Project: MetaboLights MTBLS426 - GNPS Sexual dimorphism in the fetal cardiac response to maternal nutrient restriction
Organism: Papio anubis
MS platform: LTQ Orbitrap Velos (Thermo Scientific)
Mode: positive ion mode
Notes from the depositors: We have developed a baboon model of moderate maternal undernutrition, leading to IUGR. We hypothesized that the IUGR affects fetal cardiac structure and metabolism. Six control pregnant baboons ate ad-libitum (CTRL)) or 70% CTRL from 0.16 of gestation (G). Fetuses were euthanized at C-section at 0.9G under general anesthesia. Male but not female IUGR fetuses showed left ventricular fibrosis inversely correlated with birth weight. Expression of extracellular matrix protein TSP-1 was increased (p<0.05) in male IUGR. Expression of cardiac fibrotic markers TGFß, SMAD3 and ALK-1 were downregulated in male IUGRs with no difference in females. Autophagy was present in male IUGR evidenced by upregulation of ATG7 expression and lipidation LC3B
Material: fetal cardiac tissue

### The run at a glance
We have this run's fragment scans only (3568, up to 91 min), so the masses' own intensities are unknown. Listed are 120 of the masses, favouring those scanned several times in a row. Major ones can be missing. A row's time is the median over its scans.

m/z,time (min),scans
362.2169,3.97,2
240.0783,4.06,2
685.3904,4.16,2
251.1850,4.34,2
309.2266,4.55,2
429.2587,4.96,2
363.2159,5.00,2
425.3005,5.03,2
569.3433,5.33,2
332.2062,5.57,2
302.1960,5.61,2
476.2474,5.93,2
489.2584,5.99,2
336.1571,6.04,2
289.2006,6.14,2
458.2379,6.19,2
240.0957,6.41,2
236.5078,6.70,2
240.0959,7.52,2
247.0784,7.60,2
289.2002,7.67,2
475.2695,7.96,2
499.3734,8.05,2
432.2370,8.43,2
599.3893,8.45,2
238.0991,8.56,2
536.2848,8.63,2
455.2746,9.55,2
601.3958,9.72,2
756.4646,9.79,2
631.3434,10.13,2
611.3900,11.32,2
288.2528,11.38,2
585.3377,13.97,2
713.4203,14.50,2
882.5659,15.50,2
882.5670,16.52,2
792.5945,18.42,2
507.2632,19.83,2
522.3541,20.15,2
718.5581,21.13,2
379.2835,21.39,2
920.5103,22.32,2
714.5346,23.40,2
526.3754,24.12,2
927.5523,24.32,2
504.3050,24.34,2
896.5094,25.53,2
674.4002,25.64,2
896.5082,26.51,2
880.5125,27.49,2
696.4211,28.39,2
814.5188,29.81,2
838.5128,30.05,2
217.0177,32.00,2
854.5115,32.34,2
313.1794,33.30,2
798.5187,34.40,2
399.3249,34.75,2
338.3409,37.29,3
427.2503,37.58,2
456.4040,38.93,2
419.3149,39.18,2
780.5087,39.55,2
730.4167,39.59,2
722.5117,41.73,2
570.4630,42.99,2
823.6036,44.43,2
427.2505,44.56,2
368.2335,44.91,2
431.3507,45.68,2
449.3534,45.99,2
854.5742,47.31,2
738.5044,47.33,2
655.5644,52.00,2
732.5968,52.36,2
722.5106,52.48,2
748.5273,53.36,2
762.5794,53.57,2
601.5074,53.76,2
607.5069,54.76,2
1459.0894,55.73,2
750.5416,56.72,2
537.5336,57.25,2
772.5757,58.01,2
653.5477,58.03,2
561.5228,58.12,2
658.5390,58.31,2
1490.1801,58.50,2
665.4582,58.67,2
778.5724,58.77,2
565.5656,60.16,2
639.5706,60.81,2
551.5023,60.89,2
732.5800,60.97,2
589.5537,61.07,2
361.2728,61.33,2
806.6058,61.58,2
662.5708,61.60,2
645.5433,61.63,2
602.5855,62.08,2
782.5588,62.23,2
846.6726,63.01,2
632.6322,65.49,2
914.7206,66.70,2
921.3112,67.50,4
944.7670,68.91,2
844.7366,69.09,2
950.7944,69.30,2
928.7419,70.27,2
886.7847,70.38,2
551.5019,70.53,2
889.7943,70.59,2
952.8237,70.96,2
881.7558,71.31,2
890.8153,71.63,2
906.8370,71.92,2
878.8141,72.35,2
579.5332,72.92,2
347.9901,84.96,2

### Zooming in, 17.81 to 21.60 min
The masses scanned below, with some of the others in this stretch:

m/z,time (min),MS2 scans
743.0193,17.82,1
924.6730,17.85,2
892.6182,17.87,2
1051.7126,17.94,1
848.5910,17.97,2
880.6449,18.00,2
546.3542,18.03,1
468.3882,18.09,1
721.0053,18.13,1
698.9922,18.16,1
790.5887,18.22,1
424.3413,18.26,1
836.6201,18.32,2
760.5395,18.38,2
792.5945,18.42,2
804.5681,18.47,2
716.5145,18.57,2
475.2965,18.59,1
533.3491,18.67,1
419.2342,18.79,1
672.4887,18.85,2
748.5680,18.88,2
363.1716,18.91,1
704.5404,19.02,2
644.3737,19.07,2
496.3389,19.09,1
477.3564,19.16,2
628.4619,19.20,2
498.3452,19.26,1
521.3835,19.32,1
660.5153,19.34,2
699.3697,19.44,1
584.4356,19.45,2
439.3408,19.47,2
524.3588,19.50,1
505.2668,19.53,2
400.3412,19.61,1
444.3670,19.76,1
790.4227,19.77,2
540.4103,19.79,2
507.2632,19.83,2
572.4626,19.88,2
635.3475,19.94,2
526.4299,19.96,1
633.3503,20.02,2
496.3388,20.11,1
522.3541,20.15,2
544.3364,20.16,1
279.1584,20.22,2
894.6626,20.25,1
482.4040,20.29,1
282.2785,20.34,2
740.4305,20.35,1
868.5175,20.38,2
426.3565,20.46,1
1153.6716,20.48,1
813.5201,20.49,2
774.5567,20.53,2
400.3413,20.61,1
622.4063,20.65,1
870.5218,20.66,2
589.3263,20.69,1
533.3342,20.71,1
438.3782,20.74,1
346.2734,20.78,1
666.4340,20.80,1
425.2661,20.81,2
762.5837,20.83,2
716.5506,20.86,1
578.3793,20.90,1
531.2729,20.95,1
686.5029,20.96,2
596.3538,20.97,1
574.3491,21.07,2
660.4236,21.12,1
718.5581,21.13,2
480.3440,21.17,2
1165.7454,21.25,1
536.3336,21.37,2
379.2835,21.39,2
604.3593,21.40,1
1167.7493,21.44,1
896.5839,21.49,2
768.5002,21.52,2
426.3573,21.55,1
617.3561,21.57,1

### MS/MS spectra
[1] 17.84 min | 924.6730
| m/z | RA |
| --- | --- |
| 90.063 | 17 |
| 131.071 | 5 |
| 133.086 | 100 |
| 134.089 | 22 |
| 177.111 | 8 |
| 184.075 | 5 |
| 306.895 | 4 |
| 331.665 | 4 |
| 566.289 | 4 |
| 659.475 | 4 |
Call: Small ions: 133.086 C6H13O3+, 131.071 C6H11O3+.

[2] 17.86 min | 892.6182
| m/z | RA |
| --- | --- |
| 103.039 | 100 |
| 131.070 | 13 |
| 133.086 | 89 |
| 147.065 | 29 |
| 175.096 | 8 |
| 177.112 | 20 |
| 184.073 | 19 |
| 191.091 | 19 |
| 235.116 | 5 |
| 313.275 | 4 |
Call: Tentative composition C43H90NO17+. (p = 0.69)

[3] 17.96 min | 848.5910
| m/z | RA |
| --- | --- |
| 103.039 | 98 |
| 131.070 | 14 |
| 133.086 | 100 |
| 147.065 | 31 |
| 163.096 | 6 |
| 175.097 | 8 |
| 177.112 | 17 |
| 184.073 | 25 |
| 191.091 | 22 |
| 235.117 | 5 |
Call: Fragment formulas: 191.091 C8H15O5+, 147.065 C6H11O4+, 133.086 C6H13O3+, 103.039 C4H7O3+. Tentative composition C41H86NO16+. (p = 0.69).
Candidates for C41H82O16 [M+NH4]+, with the chance of each: CCCCCCCCCCCCCOCCOCCOCCOCCOCCOCCOCCOCCOCCOCCOCCOCCOCCOCC(=O)O (in silico) (0.05); CCCCCCCCCOCCOCCOCCOCCOCCOCCOCCOCCOCCOCCOCCOCCOCCOCC(=O)OC(C)(C)C (in silico) (0.05); CCCCCCCCCCCCCOC(=O)COCCOCCOCCOCCOCCOCCOCCOCCOCCOCCOCCOCCOCCO (in silico) (0.03); none of these (0.87)

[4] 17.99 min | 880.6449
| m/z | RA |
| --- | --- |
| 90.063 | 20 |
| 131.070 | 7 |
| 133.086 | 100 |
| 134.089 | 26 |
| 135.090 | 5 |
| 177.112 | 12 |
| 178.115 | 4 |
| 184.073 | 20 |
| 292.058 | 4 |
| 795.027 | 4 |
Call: Small ions: 133.086 C6H13O3+, 131.070 C6H11O3+.

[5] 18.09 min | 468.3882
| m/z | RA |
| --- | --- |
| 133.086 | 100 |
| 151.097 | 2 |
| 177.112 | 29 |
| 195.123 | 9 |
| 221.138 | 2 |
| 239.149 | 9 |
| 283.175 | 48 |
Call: Likely formula C24H50O7 ([M+NH4]+, ion C24H54NO7+). (p = 0.96)

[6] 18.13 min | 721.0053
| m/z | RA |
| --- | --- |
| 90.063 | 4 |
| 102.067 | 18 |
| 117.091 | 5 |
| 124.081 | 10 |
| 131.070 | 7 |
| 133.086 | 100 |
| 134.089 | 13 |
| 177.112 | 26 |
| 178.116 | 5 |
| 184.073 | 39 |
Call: Small ions: 133.086 C6H13O3+, 131.070 C6H11O3+.

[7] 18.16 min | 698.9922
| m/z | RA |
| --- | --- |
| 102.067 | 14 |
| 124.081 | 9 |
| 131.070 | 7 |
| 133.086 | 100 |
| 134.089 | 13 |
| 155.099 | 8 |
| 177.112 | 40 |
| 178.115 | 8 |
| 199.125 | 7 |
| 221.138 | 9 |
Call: Small ions: 133.086 C6H13O3+, 131.070 C6H11O3+.

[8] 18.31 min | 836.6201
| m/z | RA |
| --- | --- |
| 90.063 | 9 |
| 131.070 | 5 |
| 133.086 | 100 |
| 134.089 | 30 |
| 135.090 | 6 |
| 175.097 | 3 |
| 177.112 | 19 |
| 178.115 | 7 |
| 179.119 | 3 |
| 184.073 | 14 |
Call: Small ions: 133.086 C6H13O3+, 131.070 C6H11O3+.

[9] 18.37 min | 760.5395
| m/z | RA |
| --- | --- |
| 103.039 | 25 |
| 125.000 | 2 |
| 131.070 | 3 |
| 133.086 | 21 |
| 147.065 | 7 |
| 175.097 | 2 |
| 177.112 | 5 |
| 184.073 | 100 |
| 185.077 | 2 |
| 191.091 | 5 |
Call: Small ions: 133.086 C6H13O3+, 103.039 C4H7O3+.

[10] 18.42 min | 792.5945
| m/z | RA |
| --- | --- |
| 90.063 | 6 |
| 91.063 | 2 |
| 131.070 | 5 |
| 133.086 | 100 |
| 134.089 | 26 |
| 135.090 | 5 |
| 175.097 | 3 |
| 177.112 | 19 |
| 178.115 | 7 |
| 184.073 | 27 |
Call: Small ions: 133.086 C6H13O3+, 131.070 C6H11O3+.

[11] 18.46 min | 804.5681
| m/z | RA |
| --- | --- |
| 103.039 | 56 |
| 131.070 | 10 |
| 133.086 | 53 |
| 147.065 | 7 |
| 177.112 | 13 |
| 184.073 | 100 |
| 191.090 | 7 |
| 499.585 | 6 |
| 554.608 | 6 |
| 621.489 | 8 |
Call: Small ions: 133.086 C6H13O3+, 103.039 C4H7O3+.

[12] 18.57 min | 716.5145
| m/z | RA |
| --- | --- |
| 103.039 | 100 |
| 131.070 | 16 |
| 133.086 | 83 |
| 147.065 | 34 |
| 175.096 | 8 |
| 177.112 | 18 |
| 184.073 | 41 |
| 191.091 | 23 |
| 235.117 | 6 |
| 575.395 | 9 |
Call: Small ions: 133.086 C6H13O3+, 131.070 C6H11O3+, 103.039 C4H7O3+.

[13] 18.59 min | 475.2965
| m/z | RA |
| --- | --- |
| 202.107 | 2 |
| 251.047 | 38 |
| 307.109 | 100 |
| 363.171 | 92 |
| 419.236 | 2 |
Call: Likely formula C28H43O4P ([M+H]+, ion C28H44O4P+). (p = 0.99).
Candidates for C28H43O4P [M+H]+, with the chance of each: bis(2,4-ditert-butylphenyl) hydrogen phosphate, CC(C)(C)c1ccc(OP(=O)(O)Oc2ccc(C(C)(C)C)cc2C(C)(C)C)c(C(C)(C)C)c1 (0.36); none of these (0.64)

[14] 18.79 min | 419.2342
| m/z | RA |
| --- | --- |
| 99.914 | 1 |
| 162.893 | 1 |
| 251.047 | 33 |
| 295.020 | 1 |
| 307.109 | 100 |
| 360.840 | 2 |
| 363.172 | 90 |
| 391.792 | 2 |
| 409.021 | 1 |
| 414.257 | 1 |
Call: Tentatively CC(C)(C)c1ccc(OP(=O)(O)Oc2ccccc2C(C)(C)C)c(C(C)(C)C)c1 or a related isomer (C24H35O4P, [M+H]+). (p = 0.50).
Candidates for C24H35O4P [M+H]+, with the chance of each: CC(C)(C)c1ccc(OP(=O)(O)Oc2ccccc2C(C)(C)C)c(C(C)(C)C)c1 (0.22); CC(C)(C)c1ccc(OP(=O)(O)Oc2ccc(C(C)(C)C)cc2C(C)(C)C)cc1 (in silico) (0.05); none of these (0.73)

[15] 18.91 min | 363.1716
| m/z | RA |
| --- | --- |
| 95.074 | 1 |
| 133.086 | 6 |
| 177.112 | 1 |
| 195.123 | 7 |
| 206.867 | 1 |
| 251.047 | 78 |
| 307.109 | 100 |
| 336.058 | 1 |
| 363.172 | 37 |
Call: Assigned ions: 307.109 C16H20O4P+, 251.047 C12H12O4P+. Likely formula C20H27O4P ([M+H]+, ion C20H28O4P+). (p = 0.72). Likely class: Organic phosphoric acids and derivatives.
Candidates for C20H27O4P [M+H]+, with the chance of each: bis(4-tert-butylphenyl) hydrogen phosphate, CC(C)(C)c1ccc(OP(=O)(O)Oc2ccc(C(C)(C)C)cc2)cc1 (0.28); bis(2-tert-butylphenyl) hydrogen phosphate, CC(C)(C)c1ccccc1OP(=O)(O)Oc1ccccc1C(C)(C)C (0.08); none of these (0.64)

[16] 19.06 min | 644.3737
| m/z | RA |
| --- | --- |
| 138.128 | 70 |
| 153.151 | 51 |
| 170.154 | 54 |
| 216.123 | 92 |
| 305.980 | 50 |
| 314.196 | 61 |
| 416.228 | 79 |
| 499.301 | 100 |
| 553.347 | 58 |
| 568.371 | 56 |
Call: Small ions: 170.154 C10H20NO+, 138.128 C9H16N+.

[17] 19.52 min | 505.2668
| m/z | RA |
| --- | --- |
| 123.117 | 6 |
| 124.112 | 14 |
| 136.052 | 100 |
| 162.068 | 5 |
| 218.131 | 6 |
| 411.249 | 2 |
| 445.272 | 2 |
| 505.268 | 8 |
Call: Candidate ion formulas, none certain: C23H42N2O8P+, score 0.41. Small ions: 124.112 C8H14N+, 123.117 C9H15+.

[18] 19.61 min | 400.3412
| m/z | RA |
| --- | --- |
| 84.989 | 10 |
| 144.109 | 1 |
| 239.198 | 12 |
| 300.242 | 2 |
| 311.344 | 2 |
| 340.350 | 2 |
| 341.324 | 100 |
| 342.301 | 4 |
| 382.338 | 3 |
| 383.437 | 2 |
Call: Tentative composition C23H46NO4+. Much of the strong signal is not assigned to this ion.

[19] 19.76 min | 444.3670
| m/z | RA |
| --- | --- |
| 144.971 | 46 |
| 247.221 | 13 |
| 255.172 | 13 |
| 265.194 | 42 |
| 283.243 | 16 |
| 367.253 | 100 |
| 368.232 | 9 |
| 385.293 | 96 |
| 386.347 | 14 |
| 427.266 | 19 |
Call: Tentative composition C25H50NO5+.

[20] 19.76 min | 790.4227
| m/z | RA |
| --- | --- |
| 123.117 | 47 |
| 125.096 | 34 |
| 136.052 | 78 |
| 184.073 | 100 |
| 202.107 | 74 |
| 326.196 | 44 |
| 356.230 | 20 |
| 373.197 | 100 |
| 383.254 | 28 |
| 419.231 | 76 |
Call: Small ions: 125.096 C8H13O+, 123.117 C9H15+.

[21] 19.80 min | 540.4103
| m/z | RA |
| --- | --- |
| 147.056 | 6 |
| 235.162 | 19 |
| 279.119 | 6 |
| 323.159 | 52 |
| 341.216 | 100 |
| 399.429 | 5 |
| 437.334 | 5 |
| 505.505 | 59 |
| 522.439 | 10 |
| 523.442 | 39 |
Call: Ion formula C27H58NO9+; adduct and structure open. A better scan would help confirm this. Much of the strong signal is not assigned to this ion.

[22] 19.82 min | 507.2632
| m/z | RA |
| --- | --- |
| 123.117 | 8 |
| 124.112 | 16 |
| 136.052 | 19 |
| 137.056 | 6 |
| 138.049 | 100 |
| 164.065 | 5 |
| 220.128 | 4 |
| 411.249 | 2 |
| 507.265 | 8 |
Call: Small ions: 124.112 C8H14N+, 123.117 C9H15+.

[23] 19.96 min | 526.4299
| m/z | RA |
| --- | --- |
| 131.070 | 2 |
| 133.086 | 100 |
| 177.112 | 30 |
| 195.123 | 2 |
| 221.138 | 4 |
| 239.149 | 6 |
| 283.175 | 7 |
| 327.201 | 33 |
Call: Assigned product ions: 327.201 C14H31O8+, 283.175 C12H27O7+. Likely formula C27H56O8 ([M+NH4]+, ion C27H60NO8+). (p = 0.98).
Candidates for C27H56O8 [M+NH4]+, with the chance of each: CCCCCCCCCCCCCOCCOCCOCCOCCOCCOCCOCCO (0.17); CCCCCCCCCCCC(C)OCCOCCOCCOCCOCCOCCOCCO (in silico) (0.09); none of these (0.74)

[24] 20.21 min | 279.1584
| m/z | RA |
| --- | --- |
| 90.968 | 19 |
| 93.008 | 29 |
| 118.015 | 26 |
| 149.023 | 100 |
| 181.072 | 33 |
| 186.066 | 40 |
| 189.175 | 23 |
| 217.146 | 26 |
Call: Likely formula C16H22O4 ([M+H]+, ion C16H23O4+).

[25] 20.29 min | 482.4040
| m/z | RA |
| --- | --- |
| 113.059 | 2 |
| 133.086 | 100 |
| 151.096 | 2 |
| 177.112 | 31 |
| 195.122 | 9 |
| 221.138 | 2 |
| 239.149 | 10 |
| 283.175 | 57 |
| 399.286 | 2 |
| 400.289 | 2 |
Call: Fragments: 283.175 C12H27O7+, 239.149 C10H23O6+, 195.122 C8H19O5+. Likely formula C25H52O7 ([M+NH4]+, ion C25H56NO7+). (p = 0.90). Likely class: Organooxygen compounds.
Candidates for C25H52O7 [M+NH4]+, with the chance of each: CCCCCCCCCCCCCOCCOCCOCCOCCOCCOCCO (0.24); CCCCCCCCCCCC(C)OCCOCCOCCOCCOCCOCCO (in silico) (0.08); none of these (0.68)

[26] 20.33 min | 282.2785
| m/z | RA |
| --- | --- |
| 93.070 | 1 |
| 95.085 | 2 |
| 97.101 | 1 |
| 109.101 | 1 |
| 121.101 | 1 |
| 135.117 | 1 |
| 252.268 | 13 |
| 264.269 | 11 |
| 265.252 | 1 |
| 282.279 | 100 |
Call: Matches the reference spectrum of SPB 18:1;O2: C18H37NO2, ion [M+H-H2O]+.

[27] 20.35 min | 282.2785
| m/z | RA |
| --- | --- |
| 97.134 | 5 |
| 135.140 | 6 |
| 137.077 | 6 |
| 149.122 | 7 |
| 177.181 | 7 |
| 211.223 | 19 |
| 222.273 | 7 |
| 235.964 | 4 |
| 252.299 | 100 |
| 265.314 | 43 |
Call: Tentative composition C18H36NO+. Much of the strong signal is not assigned to this ion.

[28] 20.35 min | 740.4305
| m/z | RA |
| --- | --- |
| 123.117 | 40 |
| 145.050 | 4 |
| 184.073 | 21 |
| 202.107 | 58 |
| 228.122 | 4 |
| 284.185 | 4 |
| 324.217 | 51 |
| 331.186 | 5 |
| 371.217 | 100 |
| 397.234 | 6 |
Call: Candidate ion formulas, none certain: C35H67NO13P+, score 0.09. Small ions: 123.117 C9H15+.

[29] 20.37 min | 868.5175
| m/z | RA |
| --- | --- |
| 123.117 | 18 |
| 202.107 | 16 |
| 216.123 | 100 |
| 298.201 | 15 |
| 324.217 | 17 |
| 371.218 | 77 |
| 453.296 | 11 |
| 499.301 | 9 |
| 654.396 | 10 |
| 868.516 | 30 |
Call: Small ions: 123.117 C9H15+.

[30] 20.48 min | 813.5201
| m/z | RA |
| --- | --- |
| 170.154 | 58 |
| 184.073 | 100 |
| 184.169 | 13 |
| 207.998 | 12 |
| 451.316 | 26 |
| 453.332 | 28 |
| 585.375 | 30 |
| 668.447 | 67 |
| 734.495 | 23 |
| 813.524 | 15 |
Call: Small ions: 170.154 C10H20NO+.

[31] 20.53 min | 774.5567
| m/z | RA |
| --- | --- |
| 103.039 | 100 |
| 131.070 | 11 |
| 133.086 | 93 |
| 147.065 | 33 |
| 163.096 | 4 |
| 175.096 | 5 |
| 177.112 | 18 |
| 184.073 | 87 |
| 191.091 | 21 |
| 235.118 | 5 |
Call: Small ions: 133.086 C6H13O3+, 103.039 C4H7O3+.

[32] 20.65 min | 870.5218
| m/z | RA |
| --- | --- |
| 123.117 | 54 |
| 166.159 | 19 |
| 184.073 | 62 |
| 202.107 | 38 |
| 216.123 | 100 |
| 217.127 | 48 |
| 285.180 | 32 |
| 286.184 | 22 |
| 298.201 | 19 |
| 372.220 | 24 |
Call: Small ions: 166.159 C11H20N+, 123.117 C9H15+.

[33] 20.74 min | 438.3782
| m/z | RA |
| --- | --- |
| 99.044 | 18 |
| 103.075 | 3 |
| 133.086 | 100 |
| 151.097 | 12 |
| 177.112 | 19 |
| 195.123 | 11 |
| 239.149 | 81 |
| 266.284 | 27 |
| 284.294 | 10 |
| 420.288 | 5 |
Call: Peaks explained: 239.149 C10H23O6+, 151.097 C6H15O4+, 99.044 C5H7O2+. Likely formula C23H48O6 ([M+NH4]+, ion C23H52NO6+). (p = 0.95).
Candidates for C23H48O6 [M+NH4]+, with the chance of each: CCCCCCCCCCCC(C)OCCOCCOCCOCCOCCO (in silico) (0.14); 2-[2-[2-[2-(2-tridecoxyethoxy)ethoxy]ethoxy]ethoxy]ethanol, CCCCCCCCCCCCCOCCOCCOCCOCCOCCO (0.10); none of these (0.76)

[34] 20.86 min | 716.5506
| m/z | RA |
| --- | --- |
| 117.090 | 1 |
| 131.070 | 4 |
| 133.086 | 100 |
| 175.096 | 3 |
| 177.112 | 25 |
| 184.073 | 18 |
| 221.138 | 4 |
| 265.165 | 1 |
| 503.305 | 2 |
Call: Likely formula C36H74O12 ([M+NH4]+, ion C36H78NO12+). (p = 0.97).
Candidates for C36H74O12 [M+NH4]+, with the chance of each: CCCCCCCCCCCCCCOCCOCCOCCOCCOCCOCCOCCOCCOCCOCCOCCO (0.52); none of these (0.48)

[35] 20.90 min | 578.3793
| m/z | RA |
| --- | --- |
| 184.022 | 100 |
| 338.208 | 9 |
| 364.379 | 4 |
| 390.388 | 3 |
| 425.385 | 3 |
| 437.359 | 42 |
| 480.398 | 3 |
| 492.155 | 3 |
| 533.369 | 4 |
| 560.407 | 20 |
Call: Level 3: PE 24:1 | C29H56NO8P | [M+H]+. Sum composition; the individual chains are not resolved.

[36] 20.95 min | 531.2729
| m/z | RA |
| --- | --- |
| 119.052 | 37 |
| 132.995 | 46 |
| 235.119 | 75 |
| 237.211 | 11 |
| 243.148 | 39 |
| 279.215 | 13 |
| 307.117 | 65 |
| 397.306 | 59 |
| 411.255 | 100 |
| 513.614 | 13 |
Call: Candidate ion formulas, none certain: C25H43N2O8S+, score 0.09.

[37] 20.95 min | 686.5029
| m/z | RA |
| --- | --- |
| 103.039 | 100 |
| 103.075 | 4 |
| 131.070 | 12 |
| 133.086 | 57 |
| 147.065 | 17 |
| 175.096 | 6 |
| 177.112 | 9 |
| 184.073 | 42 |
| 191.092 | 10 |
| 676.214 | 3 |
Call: Small ions: 133.086 C6H13O3+, 131.070 C6H11O3+, 103.039 C4H7O3+.

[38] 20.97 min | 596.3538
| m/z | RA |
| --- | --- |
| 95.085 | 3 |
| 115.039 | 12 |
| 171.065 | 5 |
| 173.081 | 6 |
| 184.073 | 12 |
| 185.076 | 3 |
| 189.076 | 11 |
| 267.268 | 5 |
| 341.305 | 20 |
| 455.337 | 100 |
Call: Assigned ions: 455.337 C26H47O6+, 341.305 C21H41O3+, 115.039 C5H7O3+. Ion formula C28H55NO10P+; adduct and structure open. (p = 0.98)

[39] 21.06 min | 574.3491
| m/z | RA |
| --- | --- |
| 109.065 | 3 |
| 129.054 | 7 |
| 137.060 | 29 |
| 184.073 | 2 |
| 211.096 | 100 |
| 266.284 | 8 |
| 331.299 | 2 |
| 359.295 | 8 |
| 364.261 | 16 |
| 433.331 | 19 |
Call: Tentatively the lipid PE 24:3 (C29H52NO8P, [M+H]+). A better scan would help confirm this. (p = 0.52)

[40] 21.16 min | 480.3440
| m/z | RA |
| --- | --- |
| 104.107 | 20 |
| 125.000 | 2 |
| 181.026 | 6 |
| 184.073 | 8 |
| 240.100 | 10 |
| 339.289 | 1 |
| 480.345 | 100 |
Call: Likely formula C24H50NO6P ([M+H]+, ion C24H51NO6P+). (p = 0.96)

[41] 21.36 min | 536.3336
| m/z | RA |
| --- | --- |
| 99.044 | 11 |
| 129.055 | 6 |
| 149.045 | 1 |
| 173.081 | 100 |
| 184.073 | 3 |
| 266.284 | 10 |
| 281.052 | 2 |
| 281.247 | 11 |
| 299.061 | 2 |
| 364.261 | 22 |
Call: Fragments: 364.261 C18H39NO4P+, 173.081 C8H13O4+. Tentatively the lipid PC 18:1 (C26H51NO8P, [M]+). (p = 0.64)

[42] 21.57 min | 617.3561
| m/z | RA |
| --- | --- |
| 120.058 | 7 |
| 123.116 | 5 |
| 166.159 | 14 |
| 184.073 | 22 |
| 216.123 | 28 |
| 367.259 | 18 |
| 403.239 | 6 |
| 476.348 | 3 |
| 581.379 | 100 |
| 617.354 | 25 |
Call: Neutral losses: HCl to 581.379. Small ions: 166.159 C11H20N+.

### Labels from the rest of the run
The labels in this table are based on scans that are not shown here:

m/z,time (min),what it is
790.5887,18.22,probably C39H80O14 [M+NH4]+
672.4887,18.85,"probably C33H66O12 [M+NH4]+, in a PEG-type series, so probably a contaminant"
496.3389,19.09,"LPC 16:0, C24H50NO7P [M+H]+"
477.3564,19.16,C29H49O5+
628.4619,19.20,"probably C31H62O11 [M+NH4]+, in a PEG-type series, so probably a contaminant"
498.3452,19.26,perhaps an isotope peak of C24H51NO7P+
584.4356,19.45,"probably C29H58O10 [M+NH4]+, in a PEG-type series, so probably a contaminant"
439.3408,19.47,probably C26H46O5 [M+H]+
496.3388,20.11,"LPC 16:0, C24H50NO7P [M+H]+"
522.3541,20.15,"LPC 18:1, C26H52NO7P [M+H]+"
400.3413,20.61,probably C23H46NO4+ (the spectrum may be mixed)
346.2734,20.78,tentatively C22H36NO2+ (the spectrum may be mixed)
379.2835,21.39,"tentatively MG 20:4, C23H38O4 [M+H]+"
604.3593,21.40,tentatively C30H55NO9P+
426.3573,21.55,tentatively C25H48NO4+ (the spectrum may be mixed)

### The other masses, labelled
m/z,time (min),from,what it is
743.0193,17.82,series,"likely a PEG-type polymer or detergent, in a series with steps of C2H4O"
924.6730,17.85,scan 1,unlabelled
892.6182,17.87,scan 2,tentatively C43H90NO17+
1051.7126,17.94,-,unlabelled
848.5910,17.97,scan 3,tentatively C41H86NO16+
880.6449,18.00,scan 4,unlabelled
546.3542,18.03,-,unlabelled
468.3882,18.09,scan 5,probably C24H50O7 [M+NH4]+
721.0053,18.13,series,"likely a PEG-type polymer or detergent, in a series with steps of C2H4O"
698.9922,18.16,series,"likely a PEG-type polymer or detergent, in a series with steps of C2H4O"
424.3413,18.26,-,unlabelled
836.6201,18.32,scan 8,unlabelled
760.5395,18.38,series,"likely a PEG-type polymer or detergent, in a series with steps of C2H4O"
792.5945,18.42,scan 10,unlabelled
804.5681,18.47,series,"likely a PEG-type polymer or detergent, in a series with steps of C2H4O"
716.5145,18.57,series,"likely a PEG-type polymer or detergent, in a series with steps of C2H4O"
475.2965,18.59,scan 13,probably C28H43O4P [M+H]+
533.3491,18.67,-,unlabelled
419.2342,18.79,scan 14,"tentatively CC(C)(C)c1ccc(OP(=O)(O)Oc2ccccc2C(C)(C)C)c(C(C)(C)C)c1 or an isomer, C24H35O4P [M+H]+, usually a lab contaminant"
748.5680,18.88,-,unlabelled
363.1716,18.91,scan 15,probably C20H27O4P [M+H]+
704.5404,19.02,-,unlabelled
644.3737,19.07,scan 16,unlabelled
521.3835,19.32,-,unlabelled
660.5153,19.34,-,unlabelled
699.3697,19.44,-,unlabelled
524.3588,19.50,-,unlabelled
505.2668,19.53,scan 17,unlabelled
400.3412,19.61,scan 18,tentatively C23H46NO4+ (the spectrum may be mixed)
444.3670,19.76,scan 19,tentatively C25H50NO5+
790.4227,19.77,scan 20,unlabelled
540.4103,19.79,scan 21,"probably C27H58NO9+ (the spectrum may be mixed), in a PEG-type series, so probably a contaminant"
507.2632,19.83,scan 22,unlabelled
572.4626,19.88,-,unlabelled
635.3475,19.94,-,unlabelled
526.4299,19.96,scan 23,probably C27H56O8 [M+NH4]+
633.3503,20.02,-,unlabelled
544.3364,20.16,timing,probably [M+Na]+ of the molecule that gives 522.3541 (LPC 18:1)
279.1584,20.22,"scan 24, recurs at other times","probably C16H22O4 [M+H]+ (perhaps background, or a peak's tail)"
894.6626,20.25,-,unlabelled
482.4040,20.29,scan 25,probably C25H52O7 [M+NH4]+
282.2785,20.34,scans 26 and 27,"putatively SPB 18:1;O2, C18H37NO2 [M+H-H2O]+"
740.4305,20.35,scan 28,unlabelled
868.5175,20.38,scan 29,unlabelled
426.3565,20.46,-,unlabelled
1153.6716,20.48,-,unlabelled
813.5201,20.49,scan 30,unlabelled
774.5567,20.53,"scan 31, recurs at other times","unlabelled (perhaps background, or a peak's tail)"
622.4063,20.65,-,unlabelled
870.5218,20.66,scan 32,unlabelled
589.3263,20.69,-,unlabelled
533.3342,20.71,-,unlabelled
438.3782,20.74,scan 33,probably C23H48O6 [M+NH4]+
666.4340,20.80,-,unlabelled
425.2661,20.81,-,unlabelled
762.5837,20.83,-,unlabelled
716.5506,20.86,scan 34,probably C36H74O12 [M+NH4]+
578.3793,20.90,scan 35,"PE 24:1, C29H56NO8P [M+H]+"
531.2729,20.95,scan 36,unlabelled
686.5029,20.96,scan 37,unlabelled
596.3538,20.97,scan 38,C28H55NO10P+
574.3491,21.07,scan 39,"tentatively PE 24:3, C29H52NO8P [M+H]+"
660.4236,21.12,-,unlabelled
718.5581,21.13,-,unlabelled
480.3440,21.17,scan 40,probably C24H50NO6P [M+H]+
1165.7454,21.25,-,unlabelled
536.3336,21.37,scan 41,"tentatively PC 18:1, C26H51NO8P [M]+"
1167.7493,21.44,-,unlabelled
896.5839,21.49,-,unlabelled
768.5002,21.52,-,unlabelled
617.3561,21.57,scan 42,unlabelled

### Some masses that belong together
- At 20.15 min, 2 masses probably come from one molecule, LPC 18:1 (C26H52NO7P): 522.3541 [M+H]+ and 544.3364 [M+Na]+.